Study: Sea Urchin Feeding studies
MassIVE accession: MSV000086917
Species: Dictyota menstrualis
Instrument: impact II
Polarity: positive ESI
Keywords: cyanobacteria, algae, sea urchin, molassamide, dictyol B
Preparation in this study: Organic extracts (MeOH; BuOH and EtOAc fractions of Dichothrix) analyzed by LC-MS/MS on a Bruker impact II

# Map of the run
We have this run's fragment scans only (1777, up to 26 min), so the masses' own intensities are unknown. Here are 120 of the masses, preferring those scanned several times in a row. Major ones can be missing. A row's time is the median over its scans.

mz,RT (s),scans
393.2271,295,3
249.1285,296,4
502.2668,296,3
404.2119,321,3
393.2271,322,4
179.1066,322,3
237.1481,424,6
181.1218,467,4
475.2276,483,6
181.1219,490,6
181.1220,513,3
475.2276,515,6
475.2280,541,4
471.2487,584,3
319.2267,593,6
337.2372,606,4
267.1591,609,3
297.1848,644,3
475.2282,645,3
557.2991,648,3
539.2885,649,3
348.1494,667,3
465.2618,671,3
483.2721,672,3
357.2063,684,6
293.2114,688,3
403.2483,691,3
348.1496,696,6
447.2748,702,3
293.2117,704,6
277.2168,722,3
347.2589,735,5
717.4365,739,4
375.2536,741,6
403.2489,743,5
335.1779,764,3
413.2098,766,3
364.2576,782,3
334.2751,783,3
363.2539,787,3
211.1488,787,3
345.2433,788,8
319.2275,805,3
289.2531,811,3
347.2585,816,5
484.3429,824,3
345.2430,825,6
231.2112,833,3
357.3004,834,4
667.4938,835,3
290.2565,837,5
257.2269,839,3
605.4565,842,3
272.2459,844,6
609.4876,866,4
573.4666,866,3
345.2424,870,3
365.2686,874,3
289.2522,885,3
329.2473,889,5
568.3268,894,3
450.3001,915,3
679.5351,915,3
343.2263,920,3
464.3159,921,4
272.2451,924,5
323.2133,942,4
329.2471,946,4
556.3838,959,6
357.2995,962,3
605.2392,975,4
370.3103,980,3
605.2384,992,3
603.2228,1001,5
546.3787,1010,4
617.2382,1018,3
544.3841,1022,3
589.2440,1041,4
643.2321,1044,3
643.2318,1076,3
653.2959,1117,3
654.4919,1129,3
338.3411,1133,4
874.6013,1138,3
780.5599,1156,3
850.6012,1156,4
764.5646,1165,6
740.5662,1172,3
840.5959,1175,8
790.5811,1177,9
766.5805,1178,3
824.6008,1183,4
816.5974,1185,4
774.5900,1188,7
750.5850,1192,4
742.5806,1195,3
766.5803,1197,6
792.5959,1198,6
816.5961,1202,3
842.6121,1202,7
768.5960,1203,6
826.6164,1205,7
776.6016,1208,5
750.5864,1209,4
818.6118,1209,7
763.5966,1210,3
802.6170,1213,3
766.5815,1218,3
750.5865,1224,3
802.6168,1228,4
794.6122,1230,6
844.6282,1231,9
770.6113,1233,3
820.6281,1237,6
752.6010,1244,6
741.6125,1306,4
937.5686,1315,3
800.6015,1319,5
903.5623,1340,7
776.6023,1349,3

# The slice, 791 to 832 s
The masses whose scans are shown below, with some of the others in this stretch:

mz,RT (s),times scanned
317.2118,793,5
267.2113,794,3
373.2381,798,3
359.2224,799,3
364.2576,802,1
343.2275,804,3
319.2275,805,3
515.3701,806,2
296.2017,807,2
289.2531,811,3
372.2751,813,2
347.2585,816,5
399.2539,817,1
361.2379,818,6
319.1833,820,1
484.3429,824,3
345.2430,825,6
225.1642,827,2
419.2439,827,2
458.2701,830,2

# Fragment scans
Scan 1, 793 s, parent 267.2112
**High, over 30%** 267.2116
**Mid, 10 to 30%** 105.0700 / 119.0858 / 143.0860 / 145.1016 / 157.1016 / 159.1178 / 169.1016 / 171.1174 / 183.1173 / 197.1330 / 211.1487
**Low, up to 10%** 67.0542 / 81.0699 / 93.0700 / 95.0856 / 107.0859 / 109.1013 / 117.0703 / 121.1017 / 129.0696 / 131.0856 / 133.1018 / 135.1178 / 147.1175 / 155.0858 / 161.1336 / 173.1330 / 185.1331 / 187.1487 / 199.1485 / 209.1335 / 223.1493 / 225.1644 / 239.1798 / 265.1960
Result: Composition C20H27+; not identified further.
Assigned peaks:
- 267.2116 precursor
- 239.1798 C18H23+ loss of C2H4
- 225.1644 C17H21+ loss of C3H6
- 211.1487 C16H19+ loss of C4H8
- 199.1485 C15H19+ loss of C5H8
- 197.1330 C15H17+ loss of C5H10
- 187.1487 C14H19+ loss of C6H8
- 173.1330 C13H17+ loss of C7H10
- 155.0858 C12H11+
- 143.0860 C11H11+
- 129.0696 C10H9+
- 119.0858 C9H11+
- 117.0703 C9H9+
- 109.1013 C8H13+
- 107.0859 C8H11+
- 105.0700 C8H9+
- 95.0856 C7H11+
- 93.0700 C7H9+
- 81.0699 C6H9+
- 67.0542 C5H7+

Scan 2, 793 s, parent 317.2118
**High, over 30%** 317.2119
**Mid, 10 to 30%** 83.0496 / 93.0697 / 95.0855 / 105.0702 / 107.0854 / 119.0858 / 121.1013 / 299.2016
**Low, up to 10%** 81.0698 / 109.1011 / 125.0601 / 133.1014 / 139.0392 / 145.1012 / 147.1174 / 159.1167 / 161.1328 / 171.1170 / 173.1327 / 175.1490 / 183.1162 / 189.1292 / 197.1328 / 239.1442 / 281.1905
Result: Level 3: related to the [M+H-H2O]+ ion of 7-hydroxy-10-(hydroxymethyl)-4,8,11,15-tetramethylbicyclo[11.2.0]pentadeca-4,8,14-trien-6-one, CC1=CC(=O)C(O)C(C)=CC(CO)C(C)CC2C=C(C)C2CC1, with +O (+15.9949 Da). That gives C20H29O3+. The scaffold is a hypothesis.
Assigned peaks:
- 317.2119 precursor
- 281.1905 C20H25O+ loss of 2 H2O
- 173.1327 C13H17+
- 161.1328 C12H17+
- 119.0858 C9H11+
- 109.1011 C8H13+
- 107.0854 C8H11+
- 105.0702 C8H9+
- 95.0855 C7H11+
- 93.0697 C7H9+
- 83.0496 C5H7O+
- 81.0698 C6H9+

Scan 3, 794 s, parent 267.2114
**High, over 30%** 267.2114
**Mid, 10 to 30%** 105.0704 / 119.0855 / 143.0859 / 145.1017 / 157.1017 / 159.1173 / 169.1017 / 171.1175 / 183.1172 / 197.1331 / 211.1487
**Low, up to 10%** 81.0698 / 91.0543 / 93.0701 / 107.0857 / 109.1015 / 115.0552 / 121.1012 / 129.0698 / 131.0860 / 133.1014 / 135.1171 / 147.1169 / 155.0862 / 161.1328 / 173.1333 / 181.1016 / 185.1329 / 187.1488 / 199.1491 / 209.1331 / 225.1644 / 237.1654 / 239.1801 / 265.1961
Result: Composition C20H27+; not identified further.
Assigned peaks:
- 267.2114 precursor
- 239.1801 C18H23+ loss of C2H4
- 225.1644 C17H21+ loss of C3H6
- 211.1487 C16H19+ loss of C4H8
- 181.1016 C14H13+ loss of C6H14
- 161.1328 C12H17+
- 155.0862 C12H11+
- 143.0859 C11H11+
- 135.1171 C10H15+
- 129.0698 C10H9+
- 119.0855 C9H11+
- 109.1015 C8H13+
- 107.0857 C8H11+
- 105.0704 C8H9+
- 93.0701 C7H9+
- 91.0543 C7H7+
- 81.0698 C6H9+

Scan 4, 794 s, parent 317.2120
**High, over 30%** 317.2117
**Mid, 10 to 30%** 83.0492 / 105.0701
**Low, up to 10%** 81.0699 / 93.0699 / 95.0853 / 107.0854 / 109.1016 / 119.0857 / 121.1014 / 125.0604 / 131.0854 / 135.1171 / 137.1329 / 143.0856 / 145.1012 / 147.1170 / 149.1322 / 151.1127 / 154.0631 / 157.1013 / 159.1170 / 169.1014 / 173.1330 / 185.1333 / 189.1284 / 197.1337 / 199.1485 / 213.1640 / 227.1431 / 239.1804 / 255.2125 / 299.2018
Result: Composition C20H29O3+; not identified further.
Assigned peaks:
- 317.2117 precursor
- 227.1431 C16H19O+ loss of C4H10O2
- 213.1640 C16H21+
- 199.1485 C15H19+
- 173.1330 C13H17+
- 154.0631 C8H10O3+•
- 149.1322 C11H17+
- 143.0856 C11H11+
- 137.1329 C10H17+
- 135.1171 C10H15+
- 125.0604 C7H9O2+
- 119.0857 C9H11+
- 109.1016 C8H13+
- 107.0854 C8H11+
- 105.0701 C8H9+
- 95.0853 C7H11+
- 93.0699 C7H9+
- 83.0492 C5H7O+
- 81.0699 C6H9+

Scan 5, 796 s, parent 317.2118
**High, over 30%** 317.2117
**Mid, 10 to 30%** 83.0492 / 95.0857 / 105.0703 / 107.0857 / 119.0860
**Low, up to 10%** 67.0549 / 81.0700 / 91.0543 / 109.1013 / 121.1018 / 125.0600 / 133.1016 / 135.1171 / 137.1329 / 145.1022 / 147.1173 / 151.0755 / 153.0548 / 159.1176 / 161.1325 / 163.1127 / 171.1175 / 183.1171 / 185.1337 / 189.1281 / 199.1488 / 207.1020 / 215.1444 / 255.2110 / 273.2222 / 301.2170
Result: Composition C20H29O3+; not identified further.
Assigned peaks:
- 317.2117 precursor
- 255.2110 C19H27+ loss of CH2O3
- 207.1020 C12H15O3+
- 161.1325 C12H17+
- 153.0548 C8H9O3+
- 151.0755 C9H11O2+
- 137.1329 C10H17+
- 135.1171 C10H15+
- 125.0600 C7H9O2+
- 119.0860 C9H11+
- 109.1013 C8H13+
- 107.0857 C8H11+
- 105.0703 C8H9+
- 95.0857 C7H11+
- 91.0543 C7H7+
- 83.0492 C5H7O+
- 81.0700 C6H9+
- 67.0549 C5H7+

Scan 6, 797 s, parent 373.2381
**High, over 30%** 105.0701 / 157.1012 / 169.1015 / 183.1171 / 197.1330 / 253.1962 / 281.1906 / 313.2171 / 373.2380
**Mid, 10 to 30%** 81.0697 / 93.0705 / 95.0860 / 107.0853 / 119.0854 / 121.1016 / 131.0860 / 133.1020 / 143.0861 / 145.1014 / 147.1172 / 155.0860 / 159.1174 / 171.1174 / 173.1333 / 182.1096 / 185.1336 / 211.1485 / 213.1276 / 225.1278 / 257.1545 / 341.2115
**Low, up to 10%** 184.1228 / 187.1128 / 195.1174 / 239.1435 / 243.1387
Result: Composition C23H33O4+; not identified further.
Assigned peaks:
- 373.2380 precursor
- 341.2115 C22H29O3+ loss of CH4O
- 313.2171 C21H29O2+ loss of C2H4O2
- 281.1906 C20H25O+ loss of C3H8O3
- 239.1435 C17H19O+
- 225.1278 C16H17O+
- 213.1276 C15H17O+
- 211.1485 C16H19+
- 197.1330 C15H17+
- 182.1096 C14H14+•
- 155.0860 C12H11+
- 143.0861 C11H11+
- 119.0854 C9H11+
- 107.0853 C8H11+
- 105.0701 C8H9+
- 95.0860 C7H11+
- 93.0705 C7H9+
- 81.0697 C6H9+

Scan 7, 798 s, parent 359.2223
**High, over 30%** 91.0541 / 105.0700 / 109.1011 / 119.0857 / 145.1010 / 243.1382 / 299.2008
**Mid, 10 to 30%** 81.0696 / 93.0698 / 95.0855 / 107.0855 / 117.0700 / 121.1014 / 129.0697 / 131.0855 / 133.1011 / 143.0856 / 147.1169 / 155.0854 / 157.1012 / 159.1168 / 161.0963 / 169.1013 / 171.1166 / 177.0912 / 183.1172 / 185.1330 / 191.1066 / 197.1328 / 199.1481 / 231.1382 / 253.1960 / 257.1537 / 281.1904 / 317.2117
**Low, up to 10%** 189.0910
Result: Composition C22H31O4+; not identified further.
Assigned peaks:
- 317.2117 C20H29O3+ loss of C2H2O
- 299.2008 C20H27O2+ loss of C2H4O2
- 281.1904 C20H25O+ loss of C2H6O3
- 257.1537 C17H21O2+
- 243.1382 C16H19O2+
- 231.1382 C15H19O2+
- 199.1481 C15H19+
- 197.1328 C15H17+
- 191.1066 C12H15O2+
- 189.0910 C12H13O2+
- 177.0912 C11H13O2+
- 161.0963 C11H13O+
- 155.0854 C12H11+
- 143.0856 C11H11+
- 129.0697 C10H9+
- 119.0857 C9H11+
- 117.0700 C9H9+
- 109.1011 C8H13+
- 107.0855 C8H11+
- 105.0700 C8H9+
- 95.0855 C7H11+
- 93.0698 C7H9+
- 91.0541 C7H7+
- 81.0696 C6H9+

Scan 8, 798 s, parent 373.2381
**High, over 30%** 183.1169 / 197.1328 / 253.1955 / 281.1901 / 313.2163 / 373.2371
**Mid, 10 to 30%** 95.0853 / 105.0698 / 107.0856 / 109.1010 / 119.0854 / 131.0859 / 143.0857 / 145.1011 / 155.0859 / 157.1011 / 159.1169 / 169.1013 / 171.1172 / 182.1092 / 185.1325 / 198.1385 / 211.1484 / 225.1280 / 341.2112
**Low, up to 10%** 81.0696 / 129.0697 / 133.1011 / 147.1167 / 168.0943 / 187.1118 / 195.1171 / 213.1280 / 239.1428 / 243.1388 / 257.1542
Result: Composition C23H33O4+; not identified further.
Assigned peaks:
- 373.2371 precursor
- 341.2112 C22H29O3+ loss of CH4O
- 313.2163 C21H29O2+ loss of C2H4O2
- 281.1901 C20H25O+ loss of C3H8O3
- 257.1542 C17H21O2+
- 253.1955 C19H25+
- 239.1428 C17H19O+
- 225.1280 C16H17O+
- 211.1484 C16H19+
- 197.1328 C15H17+
- 195.1171 C15H15+
- 187.1118 C13H15O+
- 182.1092 C14H14+•
- 155.0859 C12H11+
- 143.0857 C11H11+
- 129.0697 C10H9+
- 119.0854 C9H11+
- 109.1010 C8H13+
- 107.0856 C8H11+
- 105.0698 C8H9+
- 95.0853 C7H11+
- 81.0696 C6H9+

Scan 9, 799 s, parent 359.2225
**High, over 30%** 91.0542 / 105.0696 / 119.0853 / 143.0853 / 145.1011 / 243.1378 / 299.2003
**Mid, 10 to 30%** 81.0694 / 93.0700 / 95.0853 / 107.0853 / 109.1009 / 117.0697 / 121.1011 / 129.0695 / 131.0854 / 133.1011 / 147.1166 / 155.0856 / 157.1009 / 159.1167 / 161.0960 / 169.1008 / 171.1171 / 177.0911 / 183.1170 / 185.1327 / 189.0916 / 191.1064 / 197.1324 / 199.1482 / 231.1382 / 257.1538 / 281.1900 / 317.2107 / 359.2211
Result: Composition C22H31O4+; not identified further.
Assigned peaks:
- 359.2211 precursor
- 317.2107 C20H29O3+ loss of C2H2O
- 299.2003 C20H27O2+ loss of C2H4O2
- 281.1900 C20H25O+ loss of C2H6O3
- 257.1538 C17H21O2+
- 243.1378 C16H19O2+
- 231.1382 C15H19O2+
- 199.1482 C15H19+
- 197.1324 C15H17+
- 191.1064 C12H15O2+
- 189.0916 C12H13O2+
- 177.0911 C11H13O2+
- 161.0960 C11H13O+
- 155.0856 C12H11+
- 143.0853 C11H11+
- 129.0695 C10H9+
- 119.0853 C9H11+
- 117.0697 C9H9+
- 109.1009 C8H13+
- 107.0853 C8H11+
- 105.0696 C8H9+
- 95.0853 C7H11+
- 93.0700 C7H9+
- 91.0542 C7H7+
- 81.0694 C6H9+

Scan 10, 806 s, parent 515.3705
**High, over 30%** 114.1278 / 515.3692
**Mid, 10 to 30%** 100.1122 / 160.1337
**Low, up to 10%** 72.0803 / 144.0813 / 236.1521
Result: Fragments with one fitting formula: 114.1278 C7H16N+, 100.1122 C6H14N+.

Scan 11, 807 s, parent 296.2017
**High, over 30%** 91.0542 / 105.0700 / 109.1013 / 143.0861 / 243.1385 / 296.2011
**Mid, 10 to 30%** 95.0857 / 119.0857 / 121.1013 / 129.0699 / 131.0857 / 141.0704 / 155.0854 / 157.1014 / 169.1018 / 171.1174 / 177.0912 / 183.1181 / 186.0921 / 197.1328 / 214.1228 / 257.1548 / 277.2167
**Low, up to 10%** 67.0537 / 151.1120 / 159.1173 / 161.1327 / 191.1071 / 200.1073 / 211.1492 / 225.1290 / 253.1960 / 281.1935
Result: Losses from the precursor: HNCO to 253.1960. Fragments with one fitting formula: 161.1327 C12H17+, 155.0854 C12H11+, 151.1120 C10H15O+, 129.0699 C10H9+, 119.0857 C9H11+, 109.1013 C8H13+, 105.0700 C8H9+, 95.0857 C7H11+, 91.0542 C7H7+, 67.0537 C5H7+. Often a marker: 91.0542 (benzyl or tropylium); isomers are possible.

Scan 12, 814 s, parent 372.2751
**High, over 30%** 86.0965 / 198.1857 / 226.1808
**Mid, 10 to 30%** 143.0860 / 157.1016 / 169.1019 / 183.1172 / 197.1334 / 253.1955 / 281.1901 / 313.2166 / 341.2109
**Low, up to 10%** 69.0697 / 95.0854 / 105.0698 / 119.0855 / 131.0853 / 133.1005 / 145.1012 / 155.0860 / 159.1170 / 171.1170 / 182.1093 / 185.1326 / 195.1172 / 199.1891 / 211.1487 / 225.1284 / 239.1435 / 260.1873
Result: Candidate ion formulas, none certain: C20H38NO5+ 0.35. Fragments with one fitting formula: 143.0860 C11H11+, 119.0855 C9H11+, 105.0698 C8H9+, 95.0854 C7H11+, 86.0965 C5H12N+. Often a marker: 86.0965 (leucine or isoleucine immonium); isomers are possible.

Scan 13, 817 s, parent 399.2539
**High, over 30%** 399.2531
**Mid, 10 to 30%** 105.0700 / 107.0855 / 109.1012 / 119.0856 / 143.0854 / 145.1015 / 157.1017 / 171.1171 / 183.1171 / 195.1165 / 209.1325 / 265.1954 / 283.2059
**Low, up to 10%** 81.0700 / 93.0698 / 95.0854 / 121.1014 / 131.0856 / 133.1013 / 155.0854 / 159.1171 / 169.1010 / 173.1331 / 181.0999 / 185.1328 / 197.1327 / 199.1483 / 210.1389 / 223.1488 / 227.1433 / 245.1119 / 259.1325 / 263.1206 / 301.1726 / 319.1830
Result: Best ion formula, uncertain: C25H35O4+.
Assigned peaks:
- 399.2531 precursor
- 283.2059 C20H27O+
- 265.1954 C20H25+
- 259.1325 C16H19O3+
- 227.1433 C16H19O+
- 210.1389 C16H18+•
- 209.1325 C16H17+
- 199.1483 C15H19+
- 197.1327 C15H17+
- 195.1165 C15H15+
- 181.0999 C14H13+
- 173.1331 C13H17+
- 155.0854 C12H11+
- 143.0854 C11H11+
- 119.0856 C9H11+
- 109.1012 C8H13+
- 107.0855 C8H11+
- 105.0700 C8H9+
- 95.0854 C7H11+
- 93.0698 C7H9+
- 81.0700 C6H9+

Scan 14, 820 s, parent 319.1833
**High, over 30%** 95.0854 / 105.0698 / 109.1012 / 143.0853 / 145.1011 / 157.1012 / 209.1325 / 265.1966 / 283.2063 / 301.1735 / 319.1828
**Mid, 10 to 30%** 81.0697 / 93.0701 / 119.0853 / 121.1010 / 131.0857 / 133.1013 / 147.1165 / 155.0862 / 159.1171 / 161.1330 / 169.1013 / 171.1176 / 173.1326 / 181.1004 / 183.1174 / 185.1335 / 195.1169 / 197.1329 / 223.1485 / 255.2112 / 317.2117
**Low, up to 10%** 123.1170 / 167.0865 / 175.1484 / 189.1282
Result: Losses from the precursor: H2O to 301.1735, HCl to 283.2063. Fragments with one fitting formula: 173.1326 C13H17+, 143.0853 C11H11+, 123.1170 C9H15+, 119.0853 C9H11+, 109.1012 C8H13+, 105.0698 C8H9+, 95.0854 C7H11+, 93.0701 C7H9+, 81.0697 C6H9+.

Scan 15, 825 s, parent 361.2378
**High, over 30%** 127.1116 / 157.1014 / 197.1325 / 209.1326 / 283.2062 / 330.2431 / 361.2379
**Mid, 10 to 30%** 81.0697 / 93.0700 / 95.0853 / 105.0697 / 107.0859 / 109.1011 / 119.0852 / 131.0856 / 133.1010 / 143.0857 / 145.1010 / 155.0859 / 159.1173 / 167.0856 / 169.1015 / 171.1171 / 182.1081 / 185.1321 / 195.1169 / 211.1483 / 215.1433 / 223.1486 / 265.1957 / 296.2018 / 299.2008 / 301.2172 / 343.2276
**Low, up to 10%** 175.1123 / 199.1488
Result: Composition C22H33O4+; not identified further.
Assigned peaks:
- 361.2379 precursor
- 343.2276 C22H31O3+ loss of H2O
- 299.2008 C20H27O2+ loss of C2H6O2
- 283.2062 C20H27O+ loss of C2H6O3
- 265.1957 C20H25+
- 215.1433 C15H19O+
- 211.1483 C16H19+
- 197.1325 C15H17+
- 195.1169 C15H15+
- 182.1081 C14H14+•
- 175.1123 C12H15O+
- 167.0856 C13H11+
- 155.0859 C12H11+
- 143.0857 C11H11+
- 127.1116 C8H15O+
- 119.0852 C9H11+
- 109.1011 C8H13+
- 107.0859 C8H11+
- 105.0697 C8H9+
- 95.0853 C7H11+
- 93.0700 C7H9+
- 81.0697 C6H9+

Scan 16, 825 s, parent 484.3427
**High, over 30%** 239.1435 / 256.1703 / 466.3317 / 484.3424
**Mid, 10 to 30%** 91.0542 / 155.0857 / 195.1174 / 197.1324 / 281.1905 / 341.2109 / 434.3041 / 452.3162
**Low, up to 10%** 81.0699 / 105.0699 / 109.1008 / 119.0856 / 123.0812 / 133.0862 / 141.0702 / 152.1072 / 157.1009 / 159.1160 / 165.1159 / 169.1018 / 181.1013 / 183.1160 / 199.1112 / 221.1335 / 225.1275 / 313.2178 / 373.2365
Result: Composition C30H46NO4+; not identified further.
Assigned peaks:
- 484.3424 precursor
- 466.3317 C30H44NO3+ loss of H2O
- 452.3162 C29H42NO3+ loss of CH4O
- 434.3041 C29H40NO2+
- 373.2365 C23H33O4+
- 341.2109 C22H29O3+
- 281.1905 C20H25O+
- 256.1703 C17H22NO+
- 239.1435 C17H19O+
- 225.1275 C16H17O+
- 199.1112 C14H15O+
- 197.1324 C15H17+
- 195.1174 C15H15+
- 181.1013 C14H13+
- 155.0857 C12H11+
- 152.1072 C9H14NO+
- 141.0702 C11H9+
- 119.0856 C9H11+
- 109.1008 C8H13+
- 105.0699 C8H9+
- 91.0542 C7H7+
- 81.0699 C6H9+

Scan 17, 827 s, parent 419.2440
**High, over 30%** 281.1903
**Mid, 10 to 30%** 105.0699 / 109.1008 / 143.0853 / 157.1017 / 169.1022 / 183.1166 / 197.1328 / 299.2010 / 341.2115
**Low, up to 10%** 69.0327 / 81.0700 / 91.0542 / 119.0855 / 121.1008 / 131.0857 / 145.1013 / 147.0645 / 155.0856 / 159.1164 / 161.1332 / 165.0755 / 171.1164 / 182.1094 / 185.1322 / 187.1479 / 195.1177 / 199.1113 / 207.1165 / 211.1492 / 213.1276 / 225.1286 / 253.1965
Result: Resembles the [M+H]+ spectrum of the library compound (CC(=O)OC1CCC2(C)C(=CCC3C2CCC2(C)C3CC3OC32C(C)OC(C)=O)C1, m/z 417.2636); the precursor differs by +O -CH2. So [M+H]+ of C24H34O6. The scaffold is a hypothesis.
Assigned peaks:
- 341.2115 C22H29O3+ loss of C2H6O3
- 299.2010 C20H27O2+
- 281.1903 C20H25O+
- 213.1276 C15H17O+
- 199.1113 C14H15O+
- 197.1328 C15H17+
- 187.1479 C14H19+
- 155.0856 C12H11+
- 143.0853 C11H11+
- 119.0855 C9H11+
- 109.1008 C8H13+
- 105.0699 C8H9+
- 91.0542 C7H7+
- 81.0700 C6H9+
- 69.0327 C4H5O+

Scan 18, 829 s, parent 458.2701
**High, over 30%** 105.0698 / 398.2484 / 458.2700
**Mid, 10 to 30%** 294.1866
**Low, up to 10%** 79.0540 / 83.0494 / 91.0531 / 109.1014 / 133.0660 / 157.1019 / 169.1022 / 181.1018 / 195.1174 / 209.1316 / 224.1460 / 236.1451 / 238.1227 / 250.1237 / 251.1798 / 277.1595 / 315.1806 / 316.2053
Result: Losses from the precursor: C2H4O2 to 398.2484. Fragments with one fitting formula: 109.1014 C8H13+, 105.0698 C8H9+.

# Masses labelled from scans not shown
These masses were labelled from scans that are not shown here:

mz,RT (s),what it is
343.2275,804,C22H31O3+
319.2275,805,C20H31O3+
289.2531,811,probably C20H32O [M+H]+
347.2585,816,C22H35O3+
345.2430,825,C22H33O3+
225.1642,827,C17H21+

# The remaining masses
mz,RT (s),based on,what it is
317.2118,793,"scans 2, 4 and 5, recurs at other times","C20H29O3+ (perhaps background, or a peak's tail)"
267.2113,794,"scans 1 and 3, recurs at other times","C20H27+ (perhaps background, or a peak's tail)"
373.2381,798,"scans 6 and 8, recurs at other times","C23H33O4+ (perhaps background, or a peak's tail)"
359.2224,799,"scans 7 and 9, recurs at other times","C22H31O4+ (perhaps background, or a peak's tail)"
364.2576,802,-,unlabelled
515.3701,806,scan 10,unlabelled
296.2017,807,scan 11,unlabelled
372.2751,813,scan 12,unlabelled
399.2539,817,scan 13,tentatively C25H35O4+
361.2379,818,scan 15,C22H33O4+
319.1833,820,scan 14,unlabelled
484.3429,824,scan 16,C30H46NO4+
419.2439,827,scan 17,probably C24H34O6 [M+H]+
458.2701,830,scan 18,unlabelled